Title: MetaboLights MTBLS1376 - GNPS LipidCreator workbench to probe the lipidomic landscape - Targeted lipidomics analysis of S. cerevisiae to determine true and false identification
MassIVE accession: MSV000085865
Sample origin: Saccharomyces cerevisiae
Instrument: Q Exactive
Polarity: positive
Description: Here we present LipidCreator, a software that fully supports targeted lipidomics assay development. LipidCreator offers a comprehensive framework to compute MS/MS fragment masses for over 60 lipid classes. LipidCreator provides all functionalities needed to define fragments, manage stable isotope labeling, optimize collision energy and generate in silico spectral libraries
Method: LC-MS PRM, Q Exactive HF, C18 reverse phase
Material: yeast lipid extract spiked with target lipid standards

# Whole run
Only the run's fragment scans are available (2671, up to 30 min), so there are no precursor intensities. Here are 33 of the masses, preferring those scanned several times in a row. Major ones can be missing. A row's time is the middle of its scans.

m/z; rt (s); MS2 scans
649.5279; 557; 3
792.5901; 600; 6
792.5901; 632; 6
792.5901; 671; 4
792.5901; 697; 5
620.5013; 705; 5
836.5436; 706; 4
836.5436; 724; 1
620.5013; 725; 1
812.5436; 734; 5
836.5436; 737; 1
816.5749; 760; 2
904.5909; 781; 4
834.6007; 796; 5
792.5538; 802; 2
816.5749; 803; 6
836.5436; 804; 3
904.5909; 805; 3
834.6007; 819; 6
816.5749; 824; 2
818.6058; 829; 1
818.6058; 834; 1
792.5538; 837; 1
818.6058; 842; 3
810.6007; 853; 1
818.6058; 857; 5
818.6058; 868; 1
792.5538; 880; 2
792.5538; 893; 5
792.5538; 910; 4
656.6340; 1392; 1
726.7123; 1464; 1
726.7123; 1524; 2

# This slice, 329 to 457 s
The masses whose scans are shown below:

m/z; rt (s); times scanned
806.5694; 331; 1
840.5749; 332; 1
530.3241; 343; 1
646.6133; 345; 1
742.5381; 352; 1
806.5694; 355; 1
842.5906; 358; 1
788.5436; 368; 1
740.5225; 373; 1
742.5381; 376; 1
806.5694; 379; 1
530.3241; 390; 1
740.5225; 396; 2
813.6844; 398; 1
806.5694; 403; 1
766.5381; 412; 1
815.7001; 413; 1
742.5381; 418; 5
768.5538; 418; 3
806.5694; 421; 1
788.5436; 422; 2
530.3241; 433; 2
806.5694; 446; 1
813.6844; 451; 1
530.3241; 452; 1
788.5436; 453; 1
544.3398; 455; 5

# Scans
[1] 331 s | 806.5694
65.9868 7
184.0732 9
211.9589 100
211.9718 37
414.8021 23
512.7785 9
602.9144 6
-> Ion C46H81NO8P+, likely [M+H]+ of C46H80NO8P; structure open. (p = 0.74) Likely class: Glycerophospholipids.

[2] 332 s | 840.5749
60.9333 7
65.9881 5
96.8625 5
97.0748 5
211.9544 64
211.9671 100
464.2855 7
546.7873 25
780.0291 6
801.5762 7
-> Ion formula probably C46H83NO10P+.

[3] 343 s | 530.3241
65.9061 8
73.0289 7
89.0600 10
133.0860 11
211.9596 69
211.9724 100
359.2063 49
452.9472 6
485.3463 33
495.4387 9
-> Fragments with one fitting formula: 133.0860 C6H13O3+, 89.0600 C4H9O2+, 73.0289 C3H5O2+.

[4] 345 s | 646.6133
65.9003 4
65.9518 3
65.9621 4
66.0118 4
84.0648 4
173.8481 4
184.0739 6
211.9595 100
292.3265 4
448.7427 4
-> Reads as inorganic or metal-containing ion. (p = 0.65)

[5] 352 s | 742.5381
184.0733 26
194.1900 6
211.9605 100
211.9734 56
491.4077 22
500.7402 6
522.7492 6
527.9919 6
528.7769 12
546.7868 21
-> Peaks explained: 194.1900 C13H24N+, 184.0733 C5H15NO4P+. Ion formula probably C41H77NO8P+.

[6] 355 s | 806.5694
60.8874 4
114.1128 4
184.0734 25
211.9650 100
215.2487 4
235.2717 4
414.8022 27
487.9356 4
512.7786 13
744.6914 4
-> Ion formula probably C46H81NO8P+. Some main peaks are unassigned, so the spectrum may be mixed.

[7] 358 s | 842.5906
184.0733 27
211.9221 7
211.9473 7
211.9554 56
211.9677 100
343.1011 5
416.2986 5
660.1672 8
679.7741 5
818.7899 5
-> Ion formula probably C46H85NO10P+.

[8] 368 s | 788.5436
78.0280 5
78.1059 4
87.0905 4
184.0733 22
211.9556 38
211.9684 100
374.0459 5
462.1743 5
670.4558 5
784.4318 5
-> Ion formula probably C42H79NO10P+.

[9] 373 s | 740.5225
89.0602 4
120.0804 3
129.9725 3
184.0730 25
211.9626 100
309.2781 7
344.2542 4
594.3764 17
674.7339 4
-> Ion formula probably C41H75NO8P+. The call may need more than this one scan. Some main peaks are unassigned, so the spectrum may be mixed.

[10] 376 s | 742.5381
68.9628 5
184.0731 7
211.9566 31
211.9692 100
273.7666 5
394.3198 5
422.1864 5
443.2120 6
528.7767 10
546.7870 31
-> Ion formula probably C41H77NO8P+. This scan alone may not settle the call. Some main peaks are unassigned, so the spectrum may be mixed.

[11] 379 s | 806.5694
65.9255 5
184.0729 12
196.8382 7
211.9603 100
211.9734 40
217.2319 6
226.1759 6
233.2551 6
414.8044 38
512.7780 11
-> Ion C46H81NO8P+, likely [M+H]+ of C46H80NO8P; structure open. (p = 0.72)

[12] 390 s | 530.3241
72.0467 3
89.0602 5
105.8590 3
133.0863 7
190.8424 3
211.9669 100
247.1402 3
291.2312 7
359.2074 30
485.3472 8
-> Fragments with one fitting formula: 133.0863 C6H13O3+, 89.0602 C4H9O2+.

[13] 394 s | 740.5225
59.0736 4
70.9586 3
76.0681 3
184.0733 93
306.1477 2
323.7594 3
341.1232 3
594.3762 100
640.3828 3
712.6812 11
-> The ion is C41H75NO8P+. Some main peaks are unassigned, so the spectrum may be mixed.

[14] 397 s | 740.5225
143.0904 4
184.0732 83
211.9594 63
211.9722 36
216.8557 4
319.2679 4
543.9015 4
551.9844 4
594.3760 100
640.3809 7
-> The ion is C41H75NO8P+. (p = 0.94)

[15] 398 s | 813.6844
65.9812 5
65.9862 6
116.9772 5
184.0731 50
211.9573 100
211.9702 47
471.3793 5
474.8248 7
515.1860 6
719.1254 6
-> Ion formula probably C47H94N2O6P+. Some main peaks are unassigned, so the spectrum may be mixed.

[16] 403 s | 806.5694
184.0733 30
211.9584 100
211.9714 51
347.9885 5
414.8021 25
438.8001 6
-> Ion C46H81NO8P+, likely [M+H]+ of C46H80NO8P; structure open. (p = 0.73)

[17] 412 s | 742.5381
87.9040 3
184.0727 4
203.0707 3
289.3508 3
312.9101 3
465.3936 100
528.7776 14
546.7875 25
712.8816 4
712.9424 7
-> Ion formula probably C41H77NO8P+. This scan alone may not settle the call. (p = 0.73)

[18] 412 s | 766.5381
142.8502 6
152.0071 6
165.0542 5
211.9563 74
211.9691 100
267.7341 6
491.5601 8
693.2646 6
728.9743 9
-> Ion formula probably C43H77NO8P+. Some main peaks are unassigned, so the spectrum may be mixed.

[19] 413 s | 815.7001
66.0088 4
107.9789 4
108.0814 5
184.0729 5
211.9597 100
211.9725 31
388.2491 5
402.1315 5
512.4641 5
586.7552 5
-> Assigned ions: 184.0729 C5H15NO4P+, 108.0814 C7H10N+. Ion formula probably C47H96N2O6P+.

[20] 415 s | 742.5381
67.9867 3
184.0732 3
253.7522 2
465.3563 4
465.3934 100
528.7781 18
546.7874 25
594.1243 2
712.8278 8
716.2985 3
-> Ion formula probably C41H77NO8P+. This scan alone may not settle the call. (p = 0.73)

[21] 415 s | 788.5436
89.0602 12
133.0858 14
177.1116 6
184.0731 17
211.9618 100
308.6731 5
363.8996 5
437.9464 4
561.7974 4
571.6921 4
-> Ion formula probably C42H79NO10P+. Some main peaks are unassigned, so the spectrum may be mixed.

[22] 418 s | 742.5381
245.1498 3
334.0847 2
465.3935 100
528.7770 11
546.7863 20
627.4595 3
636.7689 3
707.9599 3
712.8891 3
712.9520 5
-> Ion formula probably C41H77NO8P+. This scan alone may not settle the call. (p = 0.73)

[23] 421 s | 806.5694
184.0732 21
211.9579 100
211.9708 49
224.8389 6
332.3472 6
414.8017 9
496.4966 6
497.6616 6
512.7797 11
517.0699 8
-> Ion formula probably C46H81NO8P+. This scan alone may not settle the call.

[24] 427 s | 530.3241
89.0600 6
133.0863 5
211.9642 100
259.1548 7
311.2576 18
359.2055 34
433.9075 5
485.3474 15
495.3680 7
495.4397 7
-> Fragments with one fitting formula: 133.0863 C6H13O3+, 89.0600 C4H9O2+.

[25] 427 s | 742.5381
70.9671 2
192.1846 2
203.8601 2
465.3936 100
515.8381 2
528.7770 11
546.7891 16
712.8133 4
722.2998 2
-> Formula candidates: C41H77NO8P+ 0.36.

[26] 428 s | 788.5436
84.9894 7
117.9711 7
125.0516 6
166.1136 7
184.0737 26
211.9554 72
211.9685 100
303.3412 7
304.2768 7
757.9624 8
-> Ion formula probably C42H79NO10P+.

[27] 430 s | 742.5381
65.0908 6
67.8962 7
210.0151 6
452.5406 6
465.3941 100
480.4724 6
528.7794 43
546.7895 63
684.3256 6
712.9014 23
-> Ion formula probably C41H77NO8P+. The call may need more than this one scan. Some main peaks are unassigned, so the spectrum may be mixed.

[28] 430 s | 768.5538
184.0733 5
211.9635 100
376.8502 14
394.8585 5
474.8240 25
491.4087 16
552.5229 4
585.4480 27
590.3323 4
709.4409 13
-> Fragment formulas: 585.4480 C30H66O8P+, 491.4087 C31H55O4+, 184.0733 C5H15NO4P+. Ion formula probably C43H79NO8P+. Some main peaks are unassigned, so the spectrum may be mixed.

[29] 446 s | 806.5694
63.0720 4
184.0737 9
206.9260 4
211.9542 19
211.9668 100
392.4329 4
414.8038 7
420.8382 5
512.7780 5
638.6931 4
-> Ion formula probably C46H81NO8P+. Some main peaks are unassigned, so the spectrum may be mixed.

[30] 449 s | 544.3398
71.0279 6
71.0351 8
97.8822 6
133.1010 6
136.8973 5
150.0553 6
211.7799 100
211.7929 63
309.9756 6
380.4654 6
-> Fragments with one fitting formula: 133.1010 C10H13+.

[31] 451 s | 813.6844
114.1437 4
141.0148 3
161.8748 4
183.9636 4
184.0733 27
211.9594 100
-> Ion formula probably C47H94N2O6P+. Some main peaks are unassigned, so the spectrum may be mixed.

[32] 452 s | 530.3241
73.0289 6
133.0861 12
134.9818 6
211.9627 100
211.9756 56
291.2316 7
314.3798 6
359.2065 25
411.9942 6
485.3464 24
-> Fragments with one fitting formula: 133.0861 C6H13O3+, 73.0289 C3H5O2+.

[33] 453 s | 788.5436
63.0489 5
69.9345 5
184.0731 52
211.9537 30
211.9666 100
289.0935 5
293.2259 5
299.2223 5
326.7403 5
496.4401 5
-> Peaks explained: 293.2259 C22H29+, 184.0731 C5H15NO4P+. Ion formula probably C42H79NO10P+.

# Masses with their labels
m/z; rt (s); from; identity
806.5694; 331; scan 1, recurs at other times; probably C46H80NO8P [M+H]+ (perhaps background, or a peak's tail)
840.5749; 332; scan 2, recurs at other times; tentatively C46H83NO10P+ (perhaps background, or a peak's tail)
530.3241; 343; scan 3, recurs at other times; unlabelled (perhaps background, or a peak's tail)
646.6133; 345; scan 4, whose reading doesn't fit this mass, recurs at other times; unlabelled (perhaps background, or a peak's tail)
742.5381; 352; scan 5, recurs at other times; tentatively C41H77NO8P+ (perhaps background, or a peak's tail)
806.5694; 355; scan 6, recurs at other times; tentatively C46H81NO8P+ (the spectrum may be mixed) (perhaps background, or a peak's tail)
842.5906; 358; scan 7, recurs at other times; tentatively C46H85NO10P+ (perhaps background, or a peak's tail)
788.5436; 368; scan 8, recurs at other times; tentatively C42H79NO10P+ (perhaps background, or a peak's tail)
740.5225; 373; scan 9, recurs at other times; tentatively C41H75NO8P+ (the spectrum may be mixed) (perhaps background, or a peak's tail)
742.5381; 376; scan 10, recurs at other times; tentatively C41H77NO8P+ (the spectrum may be mixed) (perhaps background, or a peak's tail)
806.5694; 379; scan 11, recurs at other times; probably C46H80NO8P [M+H]+ (perhaps background, or a peak's tail)
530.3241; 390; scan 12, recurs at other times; unlabelled (perhaps background, or a peak's tail)
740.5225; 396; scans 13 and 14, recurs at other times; probably C41H75NO8P+ (the spectrum may be mixed) (perhaps background, or a peak's tail)
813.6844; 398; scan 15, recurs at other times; tentatively C47H94N2O6P+ (the spectrum may be mixed) (perhaps background, or a peak's tail)
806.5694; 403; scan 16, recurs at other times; probably C46H80NO8P [M+H]+ (perhaps background, or a peak's tail)
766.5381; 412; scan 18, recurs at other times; tentatively C43H77NO8P+ (the spectrum may be mixed) (perhaps background, or a peak's tail)
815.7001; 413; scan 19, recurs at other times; tentatively C47H96N2O6P+ (perhaps background, or a peak's tail)
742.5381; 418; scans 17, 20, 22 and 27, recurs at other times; tentatively C41H77NO8P+ (perhaps background, or a peak's tail)
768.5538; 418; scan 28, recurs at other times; tentatively C43H79NO8P+ (the spectrum may be mixed) (perhaps background, or a peak's tail)
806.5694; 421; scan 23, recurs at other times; tentatively C46H81NO8P+ (perhaps background, or a peak's tail)
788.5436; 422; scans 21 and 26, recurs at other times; tentatively C42H79NO10P+ (the spectrum may be mixed) (perhaps background, or a peak's tail)
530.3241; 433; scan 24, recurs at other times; unlabelled (perhaps background, or a peak's tail)
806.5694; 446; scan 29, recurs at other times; tentatively C46H81NO8P+ (the spectrum may be mixed) (perhaps background, or a peak's tail)
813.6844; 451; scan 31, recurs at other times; tentatively C47H94N2O6P+ (the spectrum may be mixed) (perhaps background, or a peak's tail)
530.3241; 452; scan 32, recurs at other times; unlabelled (perhaps background, or a peak's tail)
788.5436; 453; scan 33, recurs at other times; tentatively C42H79NO10P+ (perhaps background, or a peak's tail)
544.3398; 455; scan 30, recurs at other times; unlabelled (perhaps background, or a peak's tail)